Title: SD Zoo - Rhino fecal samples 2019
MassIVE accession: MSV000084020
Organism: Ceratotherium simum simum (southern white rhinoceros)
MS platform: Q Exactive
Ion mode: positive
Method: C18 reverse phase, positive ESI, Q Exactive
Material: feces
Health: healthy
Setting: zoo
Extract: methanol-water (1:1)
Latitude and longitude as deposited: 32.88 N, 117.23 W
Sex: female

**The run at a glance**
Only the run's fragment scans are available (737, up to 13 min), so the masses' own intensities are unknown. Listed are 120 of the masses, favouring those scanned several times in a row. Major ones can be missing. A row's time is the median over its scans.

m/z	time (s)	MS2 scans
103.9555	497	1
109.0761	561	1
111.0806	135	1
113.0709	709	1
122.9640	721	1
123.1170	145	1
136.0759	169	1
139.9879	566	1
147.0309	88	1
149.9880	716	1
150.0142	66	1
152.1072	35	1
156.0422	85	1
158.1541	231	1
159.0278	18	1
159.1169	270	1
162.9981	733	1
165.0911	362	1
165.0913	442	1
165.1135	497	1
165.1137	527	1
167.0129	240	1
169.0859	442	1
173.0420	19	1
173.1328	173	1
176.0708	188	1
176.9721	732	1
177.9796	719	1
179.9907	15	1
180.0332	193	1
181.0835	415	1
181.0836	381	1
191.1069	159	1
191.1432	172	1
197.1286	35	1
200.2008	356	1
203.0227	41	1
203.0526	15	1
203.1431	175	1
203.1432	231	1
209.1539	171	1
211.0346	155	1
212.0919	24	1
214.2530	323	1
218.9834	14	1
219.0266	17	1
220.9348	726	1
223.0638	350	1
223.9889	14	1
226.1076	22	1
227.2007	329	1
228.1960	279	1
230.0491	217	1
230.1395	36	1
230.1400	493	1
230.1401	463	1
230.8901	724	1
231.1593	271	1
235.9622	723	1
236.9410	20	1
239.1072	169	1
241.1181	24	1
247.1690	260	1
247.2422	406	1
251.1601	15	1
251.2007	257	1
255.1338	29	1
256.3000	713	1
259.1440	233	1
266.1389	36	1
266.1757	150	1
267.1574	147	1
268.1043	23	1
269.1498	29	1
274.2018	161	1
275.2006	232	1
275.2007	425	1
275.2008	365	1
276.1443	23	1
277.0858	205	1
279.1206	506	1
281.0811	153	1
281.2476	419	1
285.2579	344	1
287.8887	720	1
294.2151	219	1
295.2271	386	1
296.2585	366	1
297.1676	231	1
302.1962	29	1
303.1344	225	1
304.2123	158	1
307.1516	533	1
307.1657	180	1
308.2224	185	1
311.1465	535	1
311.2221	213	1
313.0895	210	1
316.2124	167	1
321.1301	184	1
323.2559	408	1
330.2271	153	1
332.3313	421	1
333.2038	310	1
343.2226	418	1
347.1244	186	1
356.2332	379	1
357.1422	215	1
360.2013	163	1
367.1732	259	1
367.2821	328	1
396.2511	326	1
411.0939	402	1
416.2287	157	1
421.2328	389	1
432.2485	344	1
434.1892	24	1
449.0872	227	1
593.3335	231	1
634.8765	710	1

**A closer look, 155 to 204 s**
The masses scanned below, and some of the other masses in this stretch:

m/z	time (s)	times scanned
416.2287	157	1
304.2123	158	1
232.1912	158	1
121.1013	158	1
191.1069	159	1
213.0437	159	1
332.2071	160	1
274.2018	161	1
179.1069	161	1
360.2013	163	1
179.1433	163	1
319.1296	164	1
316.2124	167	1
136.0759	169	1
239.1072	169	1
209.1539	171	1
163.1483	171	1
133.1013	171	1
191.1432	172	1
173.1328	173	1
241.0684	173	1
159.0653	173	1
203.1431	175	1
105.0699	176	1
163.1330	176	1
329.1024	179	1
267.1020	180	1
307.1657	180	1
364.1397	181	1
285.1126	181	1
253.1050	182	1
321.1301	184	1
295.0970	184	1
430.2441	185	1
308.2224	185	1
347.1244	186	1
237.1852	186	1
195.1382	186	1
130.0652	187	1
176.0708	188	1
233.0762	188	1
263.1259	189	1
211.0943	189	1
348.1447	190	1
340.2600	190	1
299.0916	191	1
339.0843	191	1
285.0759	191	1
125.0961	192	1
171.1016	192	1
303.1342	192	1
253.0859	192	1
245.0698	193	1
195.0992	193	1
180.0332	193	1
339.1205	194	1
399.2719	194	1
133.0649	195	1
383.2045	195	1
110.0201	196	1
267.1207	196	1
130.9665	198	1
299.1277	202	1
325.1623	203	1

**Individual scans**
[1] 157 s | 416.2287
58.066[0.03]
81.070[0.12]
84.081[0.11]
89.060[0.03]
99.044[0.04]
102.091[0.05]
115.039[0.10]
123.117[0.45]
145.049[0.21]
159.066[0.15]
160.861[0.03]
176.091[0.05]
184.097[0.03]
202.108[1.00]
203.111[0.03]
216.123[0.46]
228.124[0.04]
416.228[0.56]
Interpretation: C20H34NO8+; most likely C20H33NO8 as [M+H]+. No structure assigned. (p = 0.94).
Structure candidates for C20H33NO8 [M+H]+, most likely first: COC(=O)CCC(=O)OC1CC(C)(C)N(CCOC(=O)CCC(=O)O)C(C)(C)C1 (in silico) (0.21); none of these (0.79)
Peak assignments: 81.070: C6H9+; 84.081: C5H10N+; 99.044: C5H7O2+; 102.091: C5H12NO+; 115.039: C5H7O3+; 123.117: C9H15+; 145.049: C6H9O4+; 159.066: C7H11O4+; 176.091: C7H14NO4+; 202.108: C9H16NO4+; 216.123: C10H18NO4+; 416.228: precursor

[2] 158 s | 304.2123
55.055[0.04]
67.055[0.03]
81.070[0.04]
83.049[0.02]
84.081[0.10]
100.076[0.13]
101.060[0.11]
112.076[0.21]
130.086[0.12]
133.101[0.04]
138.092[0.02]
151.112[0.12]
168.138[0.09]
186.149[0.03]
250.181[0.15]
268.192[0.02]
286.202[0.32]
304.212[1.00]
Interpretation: C15H30NO5+; most likely C15H29NO5 as [M+H]+. No structure assigned. (p = 0.98).
Structure candidates for C15H29NO5 [M+H]+, most likely first: O=C(O)CCCCCCCC(O)CNCCCCC(=O)O (in silico) (0.11); none of these (0.89)
Peak assignments: 55.055: C4H7+; 67.055: C5H7+; 81.070: C6H9+; 83.049: C5H7O+; 84.081: C5H10N+; 100.076: C5H10NO+; 101.060: C5H9O2+; 112.076: C6H10NO+ loss of C9H20O4; 130.086: C6H12NO2+ loss of C9H18O3; 133.101: C10H13+; 138.092: C8H12NO+; 151.112: C10H15O+; 168.138: C10H18NO+ loss of C5H12O4; 186.149: C10H20NO2+ loss of C5H10O3; 250.181: C15H24NO2+ loss of 3 H2O; 268.192: C15H26NO3+ loss of 2 H2O; 286.202: C15H28NO4+ loss of H2O; 304.212: precursor

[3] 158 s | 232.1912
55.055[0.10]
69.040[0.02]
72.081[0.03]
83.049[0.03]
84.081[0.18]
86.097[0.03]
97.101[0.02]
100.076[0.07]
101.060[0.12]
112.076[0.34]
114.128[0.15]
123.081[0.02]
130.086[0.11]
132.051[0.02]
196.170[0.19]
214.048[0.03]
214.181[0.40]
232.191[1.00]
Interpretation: C12H26NO3+; most likely C12H25NO3 as [M+H]+. No structure assigned. (p = 0.99).
Peak assignments: 55.055: C4H7+ loss of C8H19NO3; 72.081: C4H10N+ loss of C8H16O3; 83.049: C5H7O+; 84.081: C5H10N+ loss of C7H16O3; 86.097: C5H12N+ loss of C7H14O3; 97.101: C7H13+ loss of C5H13NO3; 100.076: C5H10NO+ loss of C7H16O2; 101.060: C5H9O2+ loss of C7H17NO; 112.076: C6H10NO+; 114.128: C7H16N+ loss of C5H10O3; 123.081: C8H11O+; 130.086: C6H12NO2+ loss of C6H14O; 196.170: C12H22NO+ loss of 2 H2O; 214.181: C12H24NO2+ loss of H2O; 232.191: precursor

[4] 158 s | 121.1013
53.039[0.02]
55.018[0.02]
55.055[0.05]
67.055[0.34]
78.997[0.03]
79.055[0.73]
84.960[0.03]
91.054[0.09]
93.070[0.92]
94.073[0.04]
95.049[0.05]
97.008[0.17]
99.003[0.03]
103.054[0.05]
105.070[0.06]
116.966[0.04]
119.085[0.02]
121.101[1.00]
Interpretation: The ion is C9H13+. (p = 1.00).
Peak assignments: 55.055: C4H7+ loss of C5H6; 67.055: C5H7+ loss of C4H6; 79.055: C6H7+ loss of C3H6; 91.054: C7H7+ loss of C2H6; 93.070: C7H9+ loss of C2H4; 105.070: C8H9+ loss of CH4; 121.101: precursor

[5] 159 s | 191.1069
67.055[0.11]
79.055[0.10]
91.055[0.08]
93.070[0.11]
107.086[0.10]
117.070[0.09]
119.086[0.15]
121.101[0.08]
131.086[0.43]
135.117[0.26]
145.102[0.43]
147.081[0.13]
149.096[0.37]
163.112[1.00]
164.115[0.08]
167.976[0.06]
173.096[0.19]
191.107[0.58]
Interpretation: The ion is C12H15O2+. (p = 1.00).
Peak assignments: 67.055: C5H7+ loss of C7H8O2; 79.055: C6H7+ loss of C6H8O2; 91.055: C7H7+ loss of C5H8O2; 93.070: C7H9+ loss of C5H6O2; 107.086: C8H11+ loss of C4H4O2; 117.070: C9H9+ loss of C3H6O2; 119.086: C9H11+ loss of C3H4O2; 121.101: C9H13+ loss of C3H2O2; 131.086: C10H11+ loss of C2H4O2; 135.117: C10H15+ loss of C2O2; 145.102: C11H13+ loss of CH2O2; 147.081: C10H11O+ loss of C2H4O; 149.096: C10H13O+ loss of C2H2O; 163.112: C11H15O+ loss of CO; 173.096: C12H13O+ loss of H2O; 191.107: precursor

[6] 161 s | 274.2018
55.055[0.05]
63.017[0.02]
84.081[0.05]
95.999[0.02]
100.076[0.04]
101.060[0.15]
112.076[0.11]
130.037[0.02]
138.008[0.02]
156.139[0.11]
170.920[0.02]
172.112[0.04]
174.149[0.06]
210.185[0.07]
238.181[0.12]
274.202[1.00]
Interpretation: C14H28NO4+; most likely C14H27NO4 as [M+H]+. No structure assigned. (p = 0.97).
Structure candidates for C14H27NO4 [M+H]+, most likely first: O=C(O)CCCCCCCCNCCCCC(=O)O (in silico) (0.16); none of these (0.84)
Peak assignments: 55.055: C4H7+; 84.081: C5H10N+ loss of C9H18O4; 100.076: C5H10NO+ loss of C9H18O3; 101.060: C5H9O2+ loss of C9H19NO2; 112.076: C6H10NO+ loss of C8H18O3; 156.139: C9H18NO+ loss of C5H10O3; 172.112: C12H14N+; 174.149: C9H20NO2+ loss of C5H8O2; 210.185: C13H24NO+ loss of CH2O2 + H2O; 238.181: C14H24NO2+ loss of 2 H2O; 274.202: precursor

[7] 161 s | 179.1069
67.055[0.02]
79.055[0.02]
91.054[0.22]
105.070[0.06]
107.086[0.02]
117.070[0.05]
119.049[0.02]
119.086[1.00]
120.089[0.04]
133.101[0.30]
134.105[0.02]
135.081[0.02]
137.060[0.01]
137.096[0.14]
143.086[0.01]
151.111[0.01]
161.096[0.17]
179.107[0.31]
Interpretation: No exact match. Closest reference: 3-hydroxy-4,6-nonadienoic acid, CCC=CC=CC(O)CC(=O)O ([M+H-H2O]+ 153.0910), shifted by +26.0157 (+C2H2). Ion formula C11H15O2+. Probably C2H2 more (two carbons and a double bond); the site is not known. The scaffold is a hypothesis.
Peak assignments: 67.055: C5H7+ loss of C6H8O2; 79.055: C6H7+ loss of C5H8O2; 91.054: C7H7+ loss of C4H8O2; 105.070: C8H9+ loss of C3H6O2; 107.086: C8H11+ loss of C3H4O2; 117.070: C9H9+ loss of C2H6O2; 119.086: C9H11+ loss of C2H4O2; 133.101: C10H13+ loss of CH2O2; 135.081: C9H11O+ loss of C2H4O; 137.060: C8H9O2+ loss of C3H6; 137.096: C9H13O+ loss of C2H2O; 143.086: C11H11+ loss of 2 H2O; 161.096: C11H13O+ loss of H2O; 179.107: precursor

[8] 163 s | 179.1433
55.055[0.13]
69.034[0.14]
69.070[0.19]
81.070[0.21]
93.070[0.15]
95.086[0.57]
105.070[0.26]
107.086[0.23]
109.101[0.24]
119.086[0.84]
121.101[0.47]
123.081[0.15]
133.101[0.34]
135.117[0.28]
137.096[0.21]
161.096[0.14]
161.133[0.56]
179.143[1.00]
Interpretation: The ion is C12H19O+. (p = 1.00).
Peak assignments: 55.055: C4H7+ loss of C8H12O; 69.034: C4H5O+ loss of C8H14; 69.070: C5H9+ loss of C7H10O; 81.070: C6H9+ loss of C6H10O; 93.070: C7H9+ loss of C5H10O; 95.086: C7H11+ loss of C5H8O; 105.070: C8H9+ loss of C4H10O; 107.086: C8H11+ loss of C4H8O; 109.101: C8H13+ loss of C4H6O; 119.086: C9H11+ loss of C3H8O; 121.101: C9H13+ loss of C3H6O; 123.081: C8H11O+ loss of C4H8; 133.101: C10H13+ loss of C2H6O; 135.117: C10H15+ loss of C2H4O; 137.096: C9H13O+ loss of C3H6; 161.133: C12H17+ loss of H2O; 179.143: precursor

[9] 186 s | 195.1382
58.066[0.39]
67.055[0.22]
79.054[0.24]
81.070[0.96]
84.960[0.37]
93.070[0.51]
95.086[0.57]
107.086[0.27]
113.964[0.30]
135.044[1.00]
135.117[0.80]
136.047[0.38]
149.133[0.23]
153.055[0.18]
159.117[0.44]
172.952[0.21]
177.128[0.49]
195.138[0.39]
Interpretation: The ion is C12H19O2+. (p = 1.00).
Peak assignments: 67.055: C5H7+ loss of C7H12O2; 79.054: C6H7+ loss of C6H12O2; 81.070: C6H9+ loss of C6H10O2; 93.070: C7H9+ loss of C5H10O2; 95.086: C7H11+ loss of C5H8O2; 107.086: C8H11+ loss of C4H8O2; 135.117: C10H15+ loss of C2H4O2; 149.133: C11H17+ loss of CH2O2; 159.117: C12H15+ loss of 2 H2O; 177.128: C12H17O+ loss of H2O; 195.138: precursor

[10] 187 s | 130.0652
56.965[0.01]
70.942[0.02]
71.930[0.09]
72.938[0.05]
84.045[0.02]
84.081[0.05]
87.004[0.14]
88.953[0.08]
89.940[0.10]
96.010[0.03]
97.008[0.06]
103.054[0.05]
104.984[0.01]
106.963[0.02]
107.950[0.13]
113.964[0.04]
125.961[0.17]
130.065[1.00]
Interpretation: Best ion formula, uncertain: C9H8N+.

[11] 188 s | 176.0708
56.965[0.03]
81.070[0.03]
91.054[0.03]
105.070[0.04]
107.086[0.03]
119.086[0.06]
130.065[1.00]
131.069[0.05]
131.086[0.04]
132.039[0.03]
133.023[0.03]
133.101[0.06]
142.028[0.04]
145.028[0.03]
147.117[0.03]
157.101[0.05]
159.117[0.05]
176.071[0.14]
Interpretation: Likely Indole-3-acetic acid, O=C(O)Cc1c[nH]c2ccccc12 (C10H9NO2, [M+H]+). (p = 0.73).
Structure candidates for C10H9NO2 [M+H]+, most likely first: Indole-3-acetic acid, O=C(O)Cc1c[nH]c2ccccc12 (0.73); none of these (0.27)
Peak assignments: 130.065: C9H8N+ indolylmethyl (quinolinium); 176.071: precursor

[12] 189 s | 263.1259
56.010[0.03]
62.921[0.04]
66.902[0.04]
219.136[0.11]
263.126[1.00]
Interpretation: Best ion formula, uncertain: C13H20NaO4+.

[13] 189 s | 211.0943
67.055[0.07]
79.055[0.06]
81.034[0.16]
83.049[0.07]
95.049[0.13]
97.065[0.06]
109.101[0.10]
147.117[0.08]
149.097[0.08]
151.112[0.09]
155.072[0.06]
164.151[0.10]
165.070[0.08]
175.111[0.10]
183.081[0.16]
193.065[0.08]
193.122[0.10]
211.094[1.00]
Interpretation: Best ion formula, uncertain: C9H16NaO4+.

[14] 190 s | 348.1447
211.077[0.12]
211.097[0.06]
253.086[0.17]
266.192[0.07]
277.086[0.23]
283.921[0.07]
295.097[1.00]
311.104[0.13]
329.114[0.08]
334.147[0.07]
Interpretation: C18H22NO6+; most likely C18H18O6 as [M+NH4]+. No structure assigned. (p = 0.82).
Structure candidates for C18H18O6 [M+NH4]+, most likely first: O=C(O)CCc1ccc(O)c(-c2cc(CCC(=O)O)ccc2O)c1 (0.11); none of these (0.89)
Peak assignments: 211.097: C11H15O4+ loss of C7H7NO2; 253.086: C16H13O3+; 277.086: C18H13O3+; 295.097: C18H15O4+ loss of 2 H2O + NH3

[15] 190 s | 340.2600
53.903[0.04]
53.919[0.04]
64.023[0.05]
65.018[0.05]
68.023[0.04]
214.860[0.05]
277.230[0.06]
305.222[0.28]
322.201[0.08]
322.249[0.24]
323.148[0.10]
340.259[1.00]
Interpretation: Best ion formula, uncertain: C18H34N3O3+.

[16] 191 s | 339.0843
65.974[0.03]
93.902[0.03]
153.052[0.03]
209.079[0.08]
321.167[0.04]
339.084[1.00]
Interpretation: Best ion formula, uncertain: C17H16NaO6+. This scan alone may not settle the call.

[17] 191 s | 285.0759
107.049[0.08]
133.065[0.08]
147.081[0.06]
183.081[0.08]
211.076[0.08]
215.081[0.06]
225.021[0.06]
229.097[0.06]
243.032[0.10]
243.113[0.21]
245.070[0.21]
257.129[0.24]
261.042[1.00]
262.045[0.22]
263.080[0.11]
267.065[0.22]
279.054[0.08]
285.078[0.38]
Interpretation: The ion is C16H13O5+. This scan alone may not settle the call. Much of the strong signal is not assigned to this ion.

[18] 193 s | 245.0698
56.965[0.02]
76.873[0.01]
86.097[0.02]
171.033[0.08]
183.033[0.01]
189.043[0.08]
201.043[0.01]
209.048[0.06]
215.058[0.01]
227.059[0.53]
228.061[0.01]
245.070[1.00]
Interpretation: Reads as metal adduct ion. (p = 0.92)

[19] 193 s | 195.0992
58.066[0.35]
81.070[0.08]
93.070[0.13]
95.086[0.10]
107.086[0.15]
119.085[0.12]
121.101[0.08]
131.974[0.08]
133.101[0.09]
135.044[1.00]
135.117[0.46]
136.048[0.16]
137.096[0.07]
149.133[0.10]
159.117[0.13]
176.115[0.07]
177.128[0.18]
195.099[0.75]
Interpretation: Best ion formula, uncertain: C9H16NaO3+. This spectrum alone may not be enough to confirm it.

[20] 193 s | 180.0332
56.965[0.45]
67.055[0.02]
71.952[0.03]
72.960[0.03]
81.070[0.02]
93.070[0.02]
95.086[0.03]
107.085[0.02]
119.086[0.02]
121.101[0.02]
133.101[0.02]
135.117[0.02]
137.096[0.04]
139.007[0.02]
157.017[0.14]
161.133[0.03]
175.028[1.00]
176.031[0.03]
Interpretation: Likely calcium adduct ion: CaC7H10NO2+. (p = 0.60)

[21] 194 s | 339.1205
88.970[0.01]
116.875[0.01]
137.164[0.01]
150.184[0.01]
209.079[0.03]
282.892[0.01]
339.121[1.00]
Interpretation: Best ion formula, uncertain: C18H20NaO5+.

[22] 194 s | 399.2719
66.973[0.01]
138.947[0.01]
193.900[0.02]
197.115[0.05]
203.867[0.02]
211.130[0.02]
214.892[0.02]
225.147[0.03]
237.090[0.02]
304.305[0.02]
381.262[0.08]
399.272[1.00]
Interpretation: Best ion formula, uncertain: C20H40NaO6+. (p = 0.85).
Peak assignments: 197.115: C9H18NaO3+; 211.130: C10H20NaO3+ loss of C10H20O3; 225.147: C11H22NaO3+ loss of C9H18O3; 381.262: C20H38NaO5+ loss of H2O; 399.272: precursor

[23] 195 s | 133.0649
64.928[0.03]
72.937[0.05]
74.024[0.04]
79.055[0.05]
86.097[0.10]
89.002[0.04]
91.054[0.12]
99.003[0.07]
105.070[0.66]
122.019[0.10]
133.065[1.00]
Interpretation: Mass differences fit CO to 105.070, C2H2O to 91.054. Small ions: 105.070 C8H9+, 91.054 C7H7+, 86.097 C5H12N+, 79.055 C6H7+. Commonly read as 91.054 (benzyl or tropylium), though other structures fit. No confident formula. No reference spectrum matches.

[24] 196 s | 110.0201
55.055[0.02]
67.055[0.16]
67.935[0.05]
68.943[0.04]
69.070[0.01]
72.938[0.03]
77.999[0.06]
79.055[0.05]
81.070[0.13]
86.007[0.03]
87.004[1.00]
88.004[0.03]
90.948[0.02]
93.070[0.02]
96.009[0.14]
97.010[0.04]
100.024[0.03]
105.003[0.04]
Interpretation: Reads as inorganic or metal-containing ion. This scan alone may not settle the call. (p = 0.90)

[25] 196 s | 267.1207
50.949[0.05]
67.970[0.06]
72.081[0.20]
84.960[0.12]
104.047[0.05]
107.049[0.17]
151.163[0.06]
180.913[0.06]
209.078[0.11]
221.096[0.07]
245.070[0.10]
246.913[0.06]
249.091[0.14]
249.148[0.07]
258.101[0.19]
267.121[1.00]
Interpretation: Best ion formula, uncertain: C12H20NaO5+. This ion alone may not settle the call.

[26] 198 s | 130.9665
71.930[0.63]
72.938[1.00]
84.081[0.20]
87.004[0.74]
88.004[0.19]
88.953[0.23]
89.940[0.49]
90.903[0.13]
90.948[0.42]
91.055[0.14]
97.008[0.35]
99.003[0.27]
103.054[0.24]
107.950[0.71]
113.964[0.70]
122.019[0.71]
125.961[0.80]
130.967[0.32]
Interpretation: Likely iron adduct ion: FeC2H5NO2+. (p = 0.97)

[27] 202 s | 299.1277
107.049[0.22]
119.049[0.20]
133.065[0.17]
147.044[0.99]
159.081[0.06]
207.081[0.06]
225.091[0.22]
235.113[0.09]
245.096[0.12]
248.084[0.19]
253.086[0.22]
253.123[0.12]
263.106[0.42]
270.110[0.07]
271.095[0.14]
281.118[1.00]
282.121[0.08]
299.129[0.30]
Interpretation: Likely Enterolactone, O=C1OCC(Cc2cccc(O)c2)C1Cc1cccc(O)c1 (C18H18O4, [M+H]+). (p = 0.74).
Structure candidates for C18H18O4 [M+H]+, most likely first: Enterolactone, O=C1OCC(Cc2cccc(O)c2)C1Cc1cccc(O)c1 (0.74); none of these (0.26)
Peak assignments: 107.049: C7H7O+ loss of C11H12O3; 119.049: C8H7O+ loss of C10H12O3; 133.065: C9H9O+ loss of C9H10O3; 147.044: C9H7O2+ loss of C9H12O2; 159.081: C11H11O+ loss of C7H8O3; 207.081: C15H11O+ loss of C3H8O3; 225.091: C15H13O2+ loss of C3H6O2; 235.113: C17H15O+ loss of CH2O2 + H2O; 245.096: C18H13O+ loss of 3 H2O; 248.084: C17H12O2+•; 253.086: C16H13O3+ loss of C2H6O; 253.123: C17H17O2+ loss of CH2O2; 263.106: C18H15O2+ loss of 2 H2O; 281.118: C18H17O3+ loss of H2O; 299.129: precursor

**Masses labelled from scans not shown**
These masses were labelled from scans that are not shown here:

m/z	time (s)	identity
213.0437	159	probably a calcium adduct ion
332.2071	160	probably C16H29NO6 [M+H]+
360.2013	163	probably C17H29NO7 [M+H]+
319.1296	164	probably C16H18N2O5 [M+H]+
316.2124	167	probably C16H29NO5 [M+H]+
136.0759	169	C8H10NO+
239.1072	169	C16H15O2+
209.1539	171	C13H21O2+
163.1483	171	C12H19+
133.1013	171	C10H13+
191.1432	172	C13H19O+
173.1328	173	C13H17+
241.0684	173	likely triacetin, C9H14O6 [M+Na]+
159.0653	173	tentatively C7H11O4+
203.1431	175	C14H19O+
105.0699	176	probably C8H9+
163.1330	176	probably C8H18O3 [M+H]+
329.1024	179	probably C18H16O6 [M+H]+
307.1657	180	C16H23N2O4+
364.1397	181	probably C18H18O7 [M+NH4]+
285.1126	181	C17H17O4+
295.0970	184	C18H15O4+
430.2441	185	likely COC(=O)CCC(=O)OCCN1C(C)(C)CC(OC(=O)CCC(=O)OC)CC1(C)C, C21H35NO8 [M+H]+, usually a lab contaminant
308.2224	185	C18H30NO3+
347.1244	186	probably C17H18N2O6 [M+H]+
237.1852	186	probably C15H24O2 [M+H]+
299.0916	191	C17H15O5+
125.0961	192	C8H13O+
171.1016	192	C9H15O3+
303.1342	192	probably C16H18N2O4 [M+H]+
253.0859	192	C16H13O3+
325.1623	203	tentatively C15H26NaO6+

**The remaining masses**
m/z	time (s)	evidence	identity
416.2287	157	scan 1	probably C20H33NO8 [M+H]+
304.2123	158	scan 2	probably C15H29NO5 [M+H]+
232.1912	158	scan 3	probably C12H25NO3 [M+H]+
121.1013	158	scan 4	C9H13+
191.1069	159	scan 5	C12H15O2+
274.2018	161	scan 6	probably C14H27NO4 [M+H]+
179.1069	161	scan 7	C11H15O2+
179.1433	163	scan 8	C12H19O+
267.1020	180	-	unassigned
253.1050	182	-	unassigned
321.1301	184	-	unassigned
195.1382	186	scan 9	C12H19O2+
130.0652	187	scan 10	tentatively C9H8N+
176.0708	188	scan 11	likely Indole-3-acetic acid, C10H9NO2 [M+H]+
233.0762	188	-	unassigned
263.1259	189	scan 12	tentatively C13H20NaO4+
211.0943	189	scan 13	tentatively C9H16NaO4+
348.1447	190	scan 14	probably C18H18O6 [M+NH4]+
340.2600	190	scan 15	tentatively C18H34N3O3+
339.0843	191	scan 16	tentatively C17H16NaO6+
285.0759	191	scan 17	probably C16H13O5+ (the spectrum may be mixed)
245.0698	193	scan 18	probably a metal adduct ion
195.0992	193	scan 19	tentatively C9H16NaO3+
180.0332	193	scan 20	probably a calcium adduct ion
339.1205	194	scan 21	tentatively C18H20NaO5+
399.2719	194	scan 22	tentatively C20H40NaO6+
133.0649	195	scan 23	unassigned
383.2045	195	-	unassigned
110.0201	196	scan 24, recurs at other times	probably an inorganic or metal-containing ion (perhaps background, or a peak's tail)
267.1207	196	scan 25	tentatively C12H20NaO5+
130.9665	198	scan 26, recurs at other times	probably an iron adduct ion (perhaps background, or a peak's tail)
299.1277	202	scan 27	likely Enterolactone, C18H18O4 [M+H]+